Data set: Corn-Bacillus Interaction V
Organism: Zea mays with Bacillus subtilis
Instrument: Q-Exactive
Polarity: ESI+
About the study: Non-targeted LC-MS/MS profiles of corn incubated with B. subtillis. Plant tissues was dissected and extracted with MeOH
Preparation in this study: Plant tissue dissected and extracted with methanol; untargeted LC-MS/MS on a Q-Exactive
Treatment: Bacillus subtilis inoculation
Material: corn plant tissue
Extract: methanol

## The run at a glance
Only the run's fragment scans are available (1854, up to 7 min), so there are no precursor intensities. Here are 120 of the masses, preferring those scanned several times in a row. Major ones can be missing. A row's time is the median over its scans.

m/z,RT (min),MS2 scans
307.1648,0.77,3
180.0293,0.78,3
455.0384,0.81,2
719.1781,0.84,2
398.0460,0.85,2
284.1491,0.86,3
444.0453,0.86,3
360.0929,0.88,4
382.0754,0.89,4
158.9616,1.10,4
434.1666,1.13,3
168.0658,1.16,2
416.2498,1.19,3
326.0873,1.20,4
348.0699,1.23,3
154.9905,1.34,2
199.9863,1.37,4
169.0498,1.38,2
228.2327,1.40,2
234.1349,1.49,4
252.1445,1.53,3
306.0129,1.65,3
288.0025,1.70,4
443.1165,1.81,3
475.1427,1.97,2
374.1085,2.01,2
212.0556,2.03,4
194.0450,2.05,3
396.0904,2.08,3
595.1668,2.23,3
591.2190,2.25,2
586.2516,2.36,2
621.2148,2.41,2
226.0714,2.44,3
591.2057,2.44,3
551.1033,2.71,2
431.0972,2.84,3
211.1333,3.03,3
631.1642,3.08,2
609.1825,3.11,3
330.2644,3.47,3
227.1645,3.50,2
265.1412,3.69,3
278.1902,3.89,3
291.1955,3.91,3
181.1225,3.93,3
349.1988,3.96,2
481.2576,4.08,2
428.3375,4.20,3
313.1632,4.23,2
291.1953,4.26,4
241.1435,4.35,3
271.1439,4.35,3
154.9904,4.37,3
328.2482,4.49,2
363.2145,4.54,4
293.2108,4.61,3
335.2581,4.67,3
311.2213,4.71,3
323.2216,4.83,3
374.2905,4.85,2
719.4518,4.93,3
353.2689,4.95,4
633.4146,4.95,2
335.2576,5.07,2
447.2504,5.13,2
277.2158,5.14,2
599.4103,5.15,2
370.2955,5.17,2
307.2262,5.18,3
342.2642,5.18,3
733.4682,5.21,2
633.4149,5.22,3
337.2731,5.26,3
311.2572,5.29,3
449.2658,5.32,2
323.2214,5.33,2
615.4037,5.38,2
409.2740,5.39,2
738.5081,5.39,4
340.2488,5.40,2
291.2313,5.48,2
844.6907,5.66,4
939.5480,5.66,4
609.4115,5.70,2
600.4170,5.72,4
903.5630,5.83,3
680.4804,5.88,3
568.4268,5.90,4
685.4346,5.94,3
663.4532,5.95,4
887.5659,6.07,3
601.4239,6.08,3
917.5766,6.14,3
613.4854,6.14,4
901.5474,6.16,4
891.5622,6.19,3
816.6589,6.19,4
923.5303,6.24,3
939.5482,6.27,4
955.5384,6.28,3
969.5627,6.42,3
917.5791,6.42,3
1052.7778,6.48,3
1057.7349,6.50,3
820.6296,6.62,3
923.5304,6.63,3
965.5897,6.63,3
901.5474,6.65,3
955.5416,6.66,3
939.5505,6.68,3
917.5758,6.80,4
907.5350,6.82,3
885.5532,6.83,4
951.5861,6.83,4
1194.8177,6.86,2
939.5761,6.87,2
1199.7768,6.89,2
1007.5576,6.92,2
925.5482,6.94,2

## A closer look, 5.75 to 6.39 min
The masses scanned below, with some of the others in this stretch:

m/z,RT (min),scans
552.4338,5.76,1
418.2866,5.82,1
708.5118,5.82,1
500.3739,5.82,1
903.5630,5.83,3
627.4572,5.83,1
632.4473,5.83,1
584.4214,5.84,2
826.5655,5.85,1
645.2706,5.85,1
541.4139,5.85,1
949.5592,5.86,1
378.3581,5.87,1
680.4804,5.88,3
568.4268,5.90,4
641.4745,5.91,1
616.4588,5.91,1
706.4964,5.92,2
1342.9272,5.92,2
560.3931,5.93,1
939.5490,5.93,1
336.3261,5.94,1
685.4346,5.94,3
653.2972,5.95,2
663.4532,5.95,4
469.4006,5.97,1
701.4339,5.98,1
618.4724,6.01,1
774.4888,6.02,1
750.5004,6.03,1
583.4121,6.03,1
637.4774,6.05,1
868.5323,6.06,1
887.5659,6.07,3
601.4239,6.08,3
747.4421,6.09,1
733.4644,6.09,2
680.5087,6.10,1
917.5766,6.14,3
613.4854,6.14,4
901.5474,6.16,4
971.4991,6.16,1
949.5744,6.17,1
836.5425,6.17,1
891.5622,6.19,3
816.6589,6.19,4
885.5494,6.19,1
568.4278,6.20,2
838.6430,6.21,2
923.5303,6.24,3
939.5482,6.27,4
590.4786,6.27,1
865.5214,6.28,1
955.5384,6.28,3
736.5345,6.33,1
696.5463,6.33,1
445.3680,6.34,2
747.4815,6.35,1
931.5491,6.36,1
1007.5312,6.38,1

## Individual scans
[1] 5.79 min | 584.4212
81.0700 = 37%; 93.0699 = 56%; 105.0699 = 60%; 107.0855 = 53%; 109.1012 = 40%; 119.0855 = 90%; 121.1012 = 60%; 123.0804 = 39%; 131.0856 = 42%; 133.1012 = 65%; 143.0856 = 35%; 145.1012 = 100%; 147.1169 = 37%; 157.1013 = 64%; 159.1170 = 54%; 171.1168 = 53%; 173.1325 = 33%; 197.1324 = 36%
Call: Small ions: 173.1325 C13H17+, 171.1168 C13H15+, 159.1170 C12H15+, 157.1013 C12H13+, 147.1169 C11H15+, 145.1012 C11H13+, 143.0856 C11H11+, 133.1012 C10H13+, 131.0856 C10H11+, 121.1012 C9H13+, 119.0855 C9H11+, 109.1012 C8H13+, 107.0855 C8H11+, 105.0699 C8H9+, 93.0699 C7H9+, 81.0700 C6H9+.

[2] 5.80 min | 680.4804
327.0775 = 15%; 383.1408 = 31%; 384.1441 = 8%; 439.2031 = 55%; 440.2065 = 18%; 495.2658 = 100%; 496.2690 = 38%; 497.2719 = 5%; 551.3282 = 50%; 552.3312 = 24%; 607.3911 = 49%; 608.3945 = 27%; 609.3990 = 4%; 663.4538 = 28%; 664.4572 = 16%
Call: Likely Tris(2,4-di-tert-butylphenyl)phosphate, CC(C)(C)c1ccc(OP(=O)(Oc2ccc(C(C)(C)C)cc2C(C)(C)C)Oc2ccc(C(C)(C)C)cc2C(C)(C)C)c(C(C)(C)C)c1 (C42H63O4P, [M+NH4]+). Confidence 0.85. Class: Organic phosphoric acids and derivatives.
Candidates for C42H63O4P [M+NH4]+, with the chance of each:
Tris(2,4-di-tert-butylphenyl)phosphate, CC(C)(C)c1ccc(OP(=O)(Oc2ccc(C(C)(C)C)cc2C(C)(C)C)Oc2ccc(C(C)(C)C)cc2C(C)(C)C)c(C(C)(C)C)c1: 85%
not listed: 15%
Peaks:
663.4538 C42H64O4P+ (NH3 lost)
607.3911 C38H56O4P+ (C4H11N lost)
551.3282 C34H48O4P+ (C8H19N lost)
495.2658 C30H40O4P+ (C12H27N lost)
439.2031 C26H32O4P+
383.1408 C22H24O4P+
327.0775 C18H16O4P+

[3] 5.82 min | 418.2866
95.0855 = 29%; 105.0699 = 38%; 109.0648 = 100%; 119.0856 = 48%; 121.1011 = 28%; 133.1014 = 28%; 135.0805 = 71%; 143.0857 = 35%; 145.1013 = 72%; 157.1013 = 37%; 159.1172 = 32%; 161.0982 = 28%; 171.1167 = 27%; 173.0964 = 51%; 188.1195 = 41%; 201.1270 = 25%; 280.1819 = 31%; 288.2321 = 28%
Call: Tentative formulas, best first: C27H36N3O+ 0.14. Small ions: 171.1167 C13H15+, 159.1172 C12H15+, 157.1013 C12H13+, 145.1013 C11H13+, 143.0857 C11H11+, 133.1014 C10H13+, 121.1011 C9H13+, 119.0856 C9H11+, 105.0699 C8H9+, 95.0855 C7H11+.

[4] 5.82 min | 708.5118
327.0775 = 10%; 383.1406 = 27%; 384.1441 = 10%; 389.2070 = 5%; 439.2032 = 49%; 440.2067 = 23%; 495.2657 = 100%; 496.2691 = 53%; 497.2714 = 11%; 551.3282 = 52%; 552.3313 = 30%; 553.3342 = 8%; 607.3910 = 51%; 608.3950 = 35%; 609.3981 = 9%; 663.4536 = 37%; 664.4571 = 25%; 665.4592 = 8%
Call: Tentative formulas, best first: C37H76NO7P2+ 0.14. Neutral losses: C2H7N to 663.4536.

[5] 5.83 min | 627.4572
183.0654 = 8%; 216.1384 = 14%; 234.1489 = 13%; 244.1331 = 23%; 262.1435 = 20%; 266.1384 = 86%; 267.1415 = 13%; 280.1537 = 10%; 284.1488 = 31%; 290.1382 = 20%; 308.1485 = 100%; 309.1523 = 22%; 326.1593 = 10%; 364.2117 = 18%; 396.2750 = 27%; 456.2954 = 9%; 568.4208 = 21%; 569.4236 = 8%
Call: Best ion formula, uncertain: C34H63N2O8+. Confidence 0.56.
Peaks:
568.4208 C32H58NO7+ (C2H5NO lost)
456.2954 C24H42NO7+ (C10H21NO lost)
396.2750 C22H38NO5+
326.1593 C16H24NO6+
308.1485 C16H22NO5+
290.1382 C16H20NO4+
284.1488 C14H22NO5+
280.1537 C15H22NO4+
266.1384 C14H20NO4+
262.1435 C15H20NO3+
244.1331 C15H18NO2+
234.1489 C14H20NO2+
216.1384 C14H18NO+
183.0654 C9H11O4+

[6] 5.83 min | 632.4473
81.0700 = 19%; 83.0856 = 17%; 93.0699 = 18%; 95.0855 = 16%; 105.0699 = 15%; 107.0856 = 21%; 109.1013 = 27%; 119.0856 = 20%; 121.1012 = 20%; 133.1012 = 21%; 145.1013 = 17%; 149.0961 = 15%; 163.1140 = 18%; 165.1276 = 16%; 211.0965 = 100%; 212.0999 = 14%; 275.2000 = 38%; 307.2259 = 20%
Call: Small ions: 145.1013 C11H13+, 133.1012 C10H13+, 121.1012 C9H13+, 119.0856 C9H11+, 109.1013 C8H13+, 107.0856 C8H11+, 105.0699 C8H9+, 95.0855 C7H11+, 93.0699 C7H9+, 83.0856 C6H11+, 81.0700 C6H9+.

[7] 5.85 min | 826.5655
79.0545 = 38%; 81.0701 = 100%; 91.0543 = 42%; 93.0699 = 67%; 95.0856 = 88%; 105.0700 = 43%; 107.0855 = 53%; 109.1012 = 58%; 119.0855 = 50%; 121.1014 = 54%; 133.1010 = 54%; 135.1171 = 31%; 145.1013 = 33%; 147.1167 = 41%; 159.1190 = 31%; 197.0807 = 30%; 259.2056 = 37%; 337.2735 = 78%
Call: Small ions: 147.1167 C11H15+, 145.1013 C11H13+, 135.1171 C10H15+, 133.1010 C10H13+, 121.1014 C9H13+, 119.0855 C9H11+, 109.1012 C8H13+, 107.0855 C8H11+, 105.0700 C8H9+, 95.0856 C7H11+, 93.0699 C7H9+, 91.0543 C7H7+, 81.0701 C6H9+, 79.0545 C6H7+.

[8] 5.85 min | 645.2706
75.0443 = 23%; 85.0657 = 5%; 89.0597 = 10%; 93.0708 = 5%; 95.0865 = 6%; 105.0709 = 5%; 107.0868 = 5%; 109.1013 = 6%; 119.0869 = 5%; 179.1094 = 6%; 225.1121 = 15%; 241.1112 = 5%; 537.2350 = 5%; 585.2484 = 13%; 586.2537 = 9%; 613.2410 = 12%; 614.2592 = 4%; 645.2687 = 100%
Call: C36H38N4NaO6+; most likely C36H38N4O6 as [M+Na]+. No structure assigned. Confidence 0.83. Class: Tetrapyrroles and derivatives. This ion alone may not settle the call.
Peaks:
645.2687 C36H38N4NaO6+ precursor
613.2410 C35H34N4NaO5+ (CH4O lost)
585.2484 C34H34N4NaO4+ (C2H4O2 lost)
537.2350 C31H34N2NaO5+ (C5H4N2O lost)
241.1112 C15H15NO2+•
109.1013 C8H13+
95.0865 C7H11+
93.0708 C7H9+
85.0657 C5H9O+
75.0443 C3H7O2+

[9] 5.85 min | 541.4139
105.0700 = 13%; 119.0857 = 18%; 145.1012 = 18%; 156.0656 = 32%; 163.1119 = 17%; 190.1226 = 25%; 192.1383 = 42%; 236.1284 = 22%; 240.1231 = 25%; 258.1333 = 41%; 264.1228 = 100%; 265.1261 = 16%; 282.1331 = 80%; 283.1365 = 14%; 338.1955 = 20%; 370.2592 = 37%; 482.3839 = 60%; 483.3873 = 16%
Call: Small ions: 145.1012 C11H13+, 119.0857 C9H11+, 105.0700 C8H9+.

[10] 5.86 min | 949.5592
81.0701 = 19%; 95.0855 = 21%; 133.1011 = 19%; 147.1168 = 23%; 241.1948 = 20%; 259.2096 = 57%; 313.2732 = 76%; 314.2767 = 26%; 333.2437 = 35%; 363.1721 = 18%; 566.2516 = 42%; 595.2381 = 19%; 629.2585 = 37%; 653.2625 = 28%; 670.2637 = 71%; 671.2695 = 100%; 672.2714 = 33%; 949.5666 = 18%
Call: Small ions: 147.1168 C11H15+, 133.1011 C10H13+, 95.0855 C7H11+, 81.0701 C6H9+.

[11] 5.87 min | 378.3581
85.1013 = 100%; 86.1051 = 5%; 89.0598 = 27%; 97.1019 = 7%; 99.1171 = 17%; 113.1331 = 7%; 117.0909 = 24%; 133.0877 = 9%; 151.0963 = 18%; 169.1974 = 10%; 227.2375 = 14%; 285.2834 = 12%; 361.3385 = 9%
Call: [M+NH4]+ of C21H44O4; a weak lead is 1-[1-(1-dodecoxypropan-2-yloxy)propan-2-yloxy]propan-2-ol, CCCCCCCCCCCCOCC(C)OCC(C)OCC(C)O or something close to it. Confidence 0.56. Class: Organooxygen compounds.
Peaks:
151.0963 C6H15O4+
117.0909 C6H13O2+
113.1331 C8H17+
99.1171 C7H15+
97.1019 C7H13+
85.1013 C6H13+

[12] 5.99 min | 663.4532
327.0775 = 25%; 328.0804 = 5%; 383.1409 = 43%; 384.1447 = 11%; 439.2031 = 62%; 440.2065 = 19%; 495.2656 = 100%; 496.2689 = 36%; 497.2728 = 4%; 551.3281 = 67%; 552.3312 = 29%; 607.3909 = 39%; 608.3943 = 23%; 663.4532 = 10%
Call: Elutes with scan 2, and together they fit one molecule, C42H63O4P, as [M+NH4]+ there and [M+H]+ here. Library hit: Tris(2,4-di-tert-butylphenyl)phosphate; C42H63O4P; [M+H]+; CC(C)(C)c1ccc(OP(=O)(Oc2ccc(C(C)(C)C)cc2C(C)(C)C)Oc2ccc(C(C)(C)C)cc2C(C)(C)C)c(C(C)(C)C)c1. Isomers are not excluded. Belongs to Organic phosphoric acids and derivatives.
Peaks:
663.4532 C42H64O4P+ precursor
607.3909 C38H56O4P+ (C4H8 lost)
551.3281 C34H48O4P+ (C8H16 lost)
495.2656 C30H40O4P+ (C12H24 lost)
439.2031 C26H32O4P+
383.1409 C22H24O4P+
327.0775 C18H16O4P+

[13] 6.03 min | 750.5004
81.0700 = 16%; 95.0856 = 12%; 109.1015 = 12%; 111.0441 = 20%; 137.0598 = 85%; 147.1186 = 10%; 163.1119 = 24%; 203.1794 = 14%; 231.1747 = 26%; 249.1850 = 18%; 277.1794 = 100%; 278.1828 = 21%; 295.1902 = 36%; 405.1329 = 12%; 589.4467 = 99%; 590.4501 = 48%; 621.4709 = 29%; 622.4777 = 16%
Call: Small ions: 109.1015 C8H13+, 95.0856 C7H11+, 81.0700 C6H9+.

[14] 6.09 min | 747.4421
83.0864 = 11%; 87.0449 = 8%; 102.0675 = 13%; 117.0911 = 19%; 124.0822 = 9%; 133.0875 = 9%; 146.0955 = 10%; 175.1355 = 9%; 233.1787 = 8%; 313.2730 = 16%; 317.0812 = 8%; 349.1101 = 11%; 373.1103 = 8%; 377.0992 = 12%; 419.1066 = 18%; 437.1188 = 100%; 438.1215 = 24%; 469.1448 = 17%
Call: Small ions: 87.0449 C4H7O2+, 83.0864 C6H11+.

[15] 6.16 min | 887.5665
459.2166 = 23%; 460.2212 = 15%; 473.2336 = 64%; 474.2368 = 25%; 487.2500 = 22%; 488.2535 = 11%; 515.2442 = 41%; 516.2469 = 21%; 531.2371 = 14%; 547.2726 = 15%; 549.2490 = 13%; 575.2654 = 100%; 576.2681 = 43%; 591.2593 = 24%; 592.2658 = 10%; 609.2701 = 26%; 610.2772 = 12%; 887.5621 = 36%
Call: Best ion formula, uncertain: C55H75N4O6+. Confidence 0.68.
Peaks:
887.5621 C55H75N4O6+ precursor
610.2772 C35H38N4O6+•
609.2701 C35H37N4O6+
592.2658 C35H36N4O5+•
591.2593 C35H35N4O5+
575.2654 C35H35N4O4+
549.2490 C33H33N4O4+
547.2726 C34H35N4O3+
516.2469 C30H34N3O5+
460.2212 C27H30N3O4+

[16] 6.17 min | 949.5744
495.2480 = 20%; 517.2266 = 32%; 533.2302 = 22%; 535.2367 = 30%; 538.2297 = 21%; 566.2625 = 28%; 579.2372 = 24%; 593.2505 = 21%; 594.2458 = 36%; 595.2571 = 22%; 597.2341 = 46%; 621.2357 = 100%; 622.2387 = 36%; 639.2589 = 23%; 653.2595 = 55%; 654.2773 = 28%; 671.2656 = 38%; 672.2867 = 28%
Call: No confident match or formula.

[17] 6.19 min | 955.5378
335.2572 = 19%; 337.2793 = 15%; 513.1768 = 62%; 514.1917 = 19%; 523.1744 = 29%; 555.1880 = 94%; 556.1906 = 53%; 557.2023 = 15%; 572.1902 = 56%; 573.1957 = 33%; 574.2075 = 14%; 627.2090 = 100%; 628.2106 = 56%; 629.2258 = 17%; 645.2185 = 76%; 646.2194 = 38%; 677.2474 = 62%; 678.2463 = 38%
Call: Unknown.

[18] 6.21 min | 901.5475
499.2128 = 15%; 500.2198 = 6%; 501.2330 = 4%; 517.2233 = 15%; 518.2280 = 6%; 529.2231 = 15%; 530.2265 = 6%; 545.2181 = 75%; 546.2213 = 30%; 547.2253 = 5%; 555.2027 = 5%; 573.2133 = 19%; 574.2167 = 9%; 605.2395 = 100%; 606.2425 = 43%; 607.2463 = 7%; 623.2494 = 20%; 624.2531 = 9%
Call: C55H73N4O7+; most likely C55H72N4O7 as [M+H]+. No structure assigned. Confidence 0.80. Class: Tetrapyrroles and derivatives.
Peaks:
623.2494 C35H35N4O7+
605.2395 C35H33N4O6+
573.2133 C34H29N4O5+
545.2181 C33H29N4O4+
501.2330 C25H33N4O7+

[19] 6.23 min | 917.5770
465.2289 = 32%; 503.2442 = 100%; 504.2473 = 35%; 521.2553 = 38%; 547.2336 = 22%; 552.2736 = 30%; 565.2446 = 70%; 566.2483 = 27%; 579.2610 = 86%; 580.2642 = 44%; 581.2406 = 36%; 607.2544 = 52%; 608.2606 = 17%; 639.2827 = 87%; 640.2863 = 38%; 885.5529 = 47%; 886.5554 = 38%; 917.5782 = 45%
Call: Best ion formula, uncertain: C56H77N4O7+. Confidence 0.54.
Candidates for C56H76N4O7 [M+H]+, with the chance of each:
C=Cc1c(C)c2cc3nc(c4c5nc(cc6[nH]c(cc1[nH]2)c(C)c6CC)C(C)=C5C(=O)OC4(OC)C(=O)OC)C(CCC(=O)OCC=C(C)CCCC(C)CCCC(C)CCCC(C)C)C3C: 26%
C=Cc1c2[nH]c(c1C)C=C1N=C(C(=C(O)C(=O)OC)C3=NC(=CC4=NC(=C2)C(C)=C4CC)C(C)=C3C(=O)OC)C(CCC(=O)OCC=C(C)CCCC(C)CCCC(C)CCCC(C)C)C1C: 4%
not listed: 70%
Peaks:
917.5782 C56H77N4O7+ precursor
886.5554 C55H74N4O6+•
885.5529 C55H73N4O6+ (CH4O lost)
639.2827 C36H39N4O7+
607.2544 C35H35N4O6+
581.2406 C33H33N4O6+
579.2610 C34H35N4O5+
565.2446 C33H33N4O5+
547.2336 C33H31N4O4+

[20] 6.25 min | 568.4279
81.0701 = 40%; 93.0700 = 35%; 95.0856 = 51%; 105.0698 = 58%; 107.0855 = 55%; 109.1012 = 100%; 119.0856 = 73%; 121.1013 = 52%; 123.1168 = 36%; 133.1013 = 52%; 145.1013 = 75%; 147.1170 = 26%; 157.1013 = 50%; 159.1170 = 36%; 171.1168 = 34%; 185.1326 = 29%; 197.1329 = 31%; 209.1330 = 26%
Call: Tentative formulas, best first: C36H59NO2P+ 0.11. Small ions: 171.1168 C13H15+, 159.1170 C12H15+, 157.1013 C12H13+, 147.1170 C11H15+, 145.1013 C11H13+, 133.1013 C10H13+, 123.1168 C9H15+, 121.1013 C9H13+, 119.0856 C9H11+, 109.1012 C8H13+, 107.0855 C8H11+, 105.0698 C8H9+, 95.0856 C7H11+, 93.0700 C7H9+, 81.0701 C6H9+.

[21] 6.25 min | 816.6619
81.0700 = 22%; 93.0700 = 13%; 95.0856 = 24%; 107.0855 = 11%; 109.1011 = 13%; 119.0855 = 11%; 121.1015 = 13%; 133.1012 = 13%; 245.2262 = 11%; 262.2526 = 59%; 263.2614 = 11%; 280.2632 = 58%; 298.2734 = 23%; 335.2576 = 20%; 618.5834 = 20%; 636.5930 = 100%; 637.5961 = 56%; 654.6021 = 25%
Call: C46H90NO10+; most likely C46H89NO10 as [M+H]+. No structure assigned. This scan alone may not settle the call. Confidence 0.72.
Peaks:
654.6021 C40H80NO5+ (C6H10O5 lost)
637.5961 C44H77O2+
636.5930 C40H78NO4+ (C6H12O6 lost)
618.5834 C40H76NO3+ (C6H14O7 lost)
335.2576 C21H35O3+
298.2734 C18H36NO2+
280.2632 C18H34NO+
262.2526 C18H32N+
245.2262 C18H29+
133.1012 C10H13+
121.1015 C9H13+
119.0855 C9H11+
109.1011 C8H13+
107.0855 C8H11+
95.0856 C7H11+
93.0700 C7H9+
81.0700 C6H9+

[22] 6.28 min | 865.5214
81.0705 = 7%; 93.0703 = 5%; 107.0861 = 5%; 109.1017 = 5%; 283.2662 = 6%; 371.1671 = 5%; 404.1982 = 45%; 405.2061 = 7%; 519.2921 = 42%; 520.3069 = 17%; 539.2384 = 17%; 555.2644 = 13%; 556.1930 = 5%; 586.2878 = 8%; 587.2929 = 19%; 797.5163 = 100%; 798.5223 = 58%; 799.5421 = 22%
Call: Small ions: 107.0861 C8H11+, 81.0705 C6H9+.

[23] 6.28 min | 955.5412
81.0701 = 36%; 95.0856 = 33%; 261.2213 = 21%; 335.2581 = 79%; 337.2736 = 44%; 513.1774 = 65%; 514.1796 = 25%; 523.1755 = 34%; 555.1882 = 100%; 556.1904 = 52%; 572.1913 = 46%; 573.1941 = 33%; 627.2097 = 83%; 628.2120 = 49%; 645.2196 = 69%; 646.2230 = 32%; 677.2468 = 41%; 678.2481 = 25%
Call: Small ions: 95.0856 C7H11+, 81.0701 C6H9+.

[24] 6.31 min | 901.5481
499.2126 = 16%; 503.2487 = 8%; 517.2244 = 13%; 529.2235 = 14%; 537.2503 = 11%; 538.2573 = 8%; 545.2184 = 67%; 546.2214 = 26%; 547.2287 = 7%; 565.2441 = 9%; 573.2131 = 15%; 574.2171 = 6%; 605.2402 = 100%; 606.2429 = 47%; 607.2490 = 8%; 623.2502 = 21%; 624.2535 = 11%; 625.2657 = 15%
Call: C55H73N4O7+; most likely C55H72N4O7 as [M+H]+. No structure assigned. Confidence 0.78. Class: Tetrapyrroles and derivatives.
Peaks:
625.2657 C35H37N4O7+
623.2502 C35H35N4O7+
605.2402 C35H33N4O6+
573.2131 C34H29N4O5+
565.2441 C33H33N4O5+
545.2184 C33H29N4O4+
537.2503 C32H33N4O4+
503.2487 C25H35N4O7+

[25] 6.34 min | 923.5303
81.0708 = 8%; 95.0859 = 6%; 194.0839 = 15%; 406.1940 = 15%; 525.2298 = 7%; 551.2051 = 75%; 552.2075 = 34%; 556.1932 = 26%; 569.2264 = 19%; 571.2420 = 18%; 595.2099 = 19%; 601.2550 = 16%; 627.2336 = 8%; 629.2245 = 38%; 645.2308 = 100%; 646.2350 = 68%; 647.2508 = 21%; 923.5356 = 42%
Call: C55H72N4NaO7+; most likely C55H72N4O7 as [M+Na]+. No structure assigned. Confidence 0.73. Class: Tetrapyrroles and derivatives. This ion alone may not settle the call.
Peaks:
923.5356 C55H72N4NaO7+ precursor
629.2245 C36H34N2NaO7+
627.2336 C38H36NaO7+
601.2550 C37H38NaO6+
595.2099 C37H32NaO6+
194.0839 C13H10N2+•
95.0859 C7H11+
81.0708 C6H9+

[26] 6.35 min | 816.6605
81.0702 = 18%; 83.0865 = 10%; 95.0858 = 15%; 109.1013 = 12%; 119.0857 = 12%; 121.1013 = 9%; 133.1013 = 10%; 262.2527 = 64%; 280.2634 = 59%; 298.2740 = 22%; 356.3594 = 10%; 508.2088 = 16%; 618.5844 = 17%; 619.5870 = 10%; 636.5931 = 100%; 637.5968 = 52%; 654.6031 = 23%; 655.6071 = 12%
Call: C46H90NO10+; most likely C46H89NO10 as [M+H]+. No structure assigned. Confidence 0.84.
Peaks:
654.6031 C40H80NO5+ (C6H10O5 lost)
636.5931 C40H78NO4+ (C6H12O6 lost)
618.5844 C40H76NO3+ (C6H14O7 lost)
298.2740 C18H36NO2+
280.2634 C18H34NO+
262.2527 C18H32N+
133.1013 C10H13+
121.1013 C9H13+
119.0857 C9H11+
109.1013 C8H13+
95.0858 C7H11+
83.0865 C6H11+
81.0702 C6H9+

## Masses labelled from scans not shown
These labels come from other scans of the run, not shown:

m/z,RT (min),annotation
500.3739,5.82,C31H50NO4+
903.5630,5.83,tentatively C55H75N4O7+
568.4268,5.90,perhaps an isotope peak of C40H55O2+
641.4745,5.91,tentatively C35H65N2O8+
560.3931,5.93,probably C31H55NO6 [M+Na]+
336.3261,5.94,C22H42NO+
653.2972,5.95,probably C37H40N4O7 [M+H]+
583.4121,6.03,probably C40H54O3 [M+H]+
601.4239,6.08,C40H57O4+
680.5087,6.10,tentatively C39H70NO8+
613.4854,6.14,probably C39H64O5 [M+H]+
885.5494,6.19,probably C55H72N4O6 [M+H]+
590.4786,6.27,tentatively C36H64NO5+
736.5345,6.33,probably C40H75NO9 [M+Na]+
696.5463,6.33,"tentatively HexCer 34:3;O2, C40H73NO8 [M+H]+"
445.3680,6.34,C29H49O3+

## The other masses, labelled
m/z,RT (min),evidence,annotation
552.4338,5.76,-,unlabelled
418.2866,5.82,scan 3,unlabelled
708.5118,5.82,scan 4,unlabelled
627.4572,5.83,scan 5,tentatively C34H63N2O8+
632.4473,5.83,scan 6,unlabelled
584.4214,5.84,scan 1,unlabelled
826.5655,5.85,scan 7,unlabelled
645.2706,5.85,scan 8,probably C36H38N4O6 [M+Na]+
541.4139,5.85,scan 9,unlabelled
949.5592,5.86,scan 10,unlabelled
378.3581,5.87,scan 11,"tentatively 1-[1-(1-dodecoxypropan-2-yloxy)propan-2-yloxy]propan-2-ol or an isomer, C21H44O4 [M+NH4]+, usually a lab contaminant"
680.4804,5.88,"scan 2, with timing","probably [M+NH4]+ of the molecule that gives 663.4532 (putatively Tris(2,4-di-tert-butylphenyl)phosphate), usually a lab contaminant"
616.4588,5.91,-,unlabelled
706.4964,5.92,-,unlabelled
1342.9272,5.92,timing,"probably [2M+NH4]+ of the molecule that gives 663.4532 (putatively Tris(2,4-di-tert-butylphenyl)phosphate), usually a lab contaminant"
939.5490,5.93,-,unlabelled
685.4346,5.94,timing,"probably [M+Na]+ of the molecule that gives 663.4532 (putatively Tris(2,4-di-tert-butylphenyl)phosphate), usually a lab contaminant"
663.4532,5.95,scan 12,"putatively Tris(2,4-di-tert-butylphenyl)phosphate, C42H63O4P [M+H]+, usually a lab contaminant"
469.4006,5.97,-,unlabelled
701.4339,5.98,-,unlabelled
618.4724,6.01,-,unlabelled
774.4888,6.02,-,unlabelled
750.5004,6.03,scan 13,unlabelled
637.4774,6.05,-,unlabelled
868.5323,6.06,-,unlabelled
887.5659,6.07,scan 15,tentatively C55H75N4O6+
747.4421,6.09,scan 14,unlabelled
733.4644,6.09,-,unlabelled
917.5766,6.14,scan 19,tentatively C56H77N4O7+
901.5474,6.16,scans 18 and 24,probably C55H72N4O7 [M+H]+
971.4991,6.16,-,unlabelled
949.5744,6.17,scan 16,unlabelled
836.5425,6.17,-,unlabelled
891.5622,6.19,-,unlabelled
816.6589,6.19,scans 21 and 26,probably C46H89NO10 [M+H]+
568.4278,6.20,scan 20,unlabelled
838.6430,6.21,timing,probably [M+Na]+ of the molecule that gives 816.6589 (C46H89NO10)
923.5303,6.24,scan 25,probably C55H72N4O7 [M+Na]+
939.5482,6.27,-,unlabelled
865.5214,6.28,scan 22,unlabelled
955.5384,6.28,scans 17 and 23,unlabelled
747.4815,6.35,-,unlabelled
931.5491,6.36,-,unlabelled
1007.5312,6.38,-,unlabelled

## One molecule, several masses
- At 5.95 min, 4 masses probably come from one molecule, putatively Tris(2,4-di-tert-butylphenyl)phosphate (C42H63O4P), usually a lab contaminant: 663.4532 [M+H]+, 685.4346 [M+Na]+, 680.4804 [M+NH4]+ and 1342.9272 [2M+NH4]+.
- At 6.19 min, 2 masses probably come from one molecule, C46H89NO10: 816.6589 [M+H]+ and 838.6430 [M+Na]+.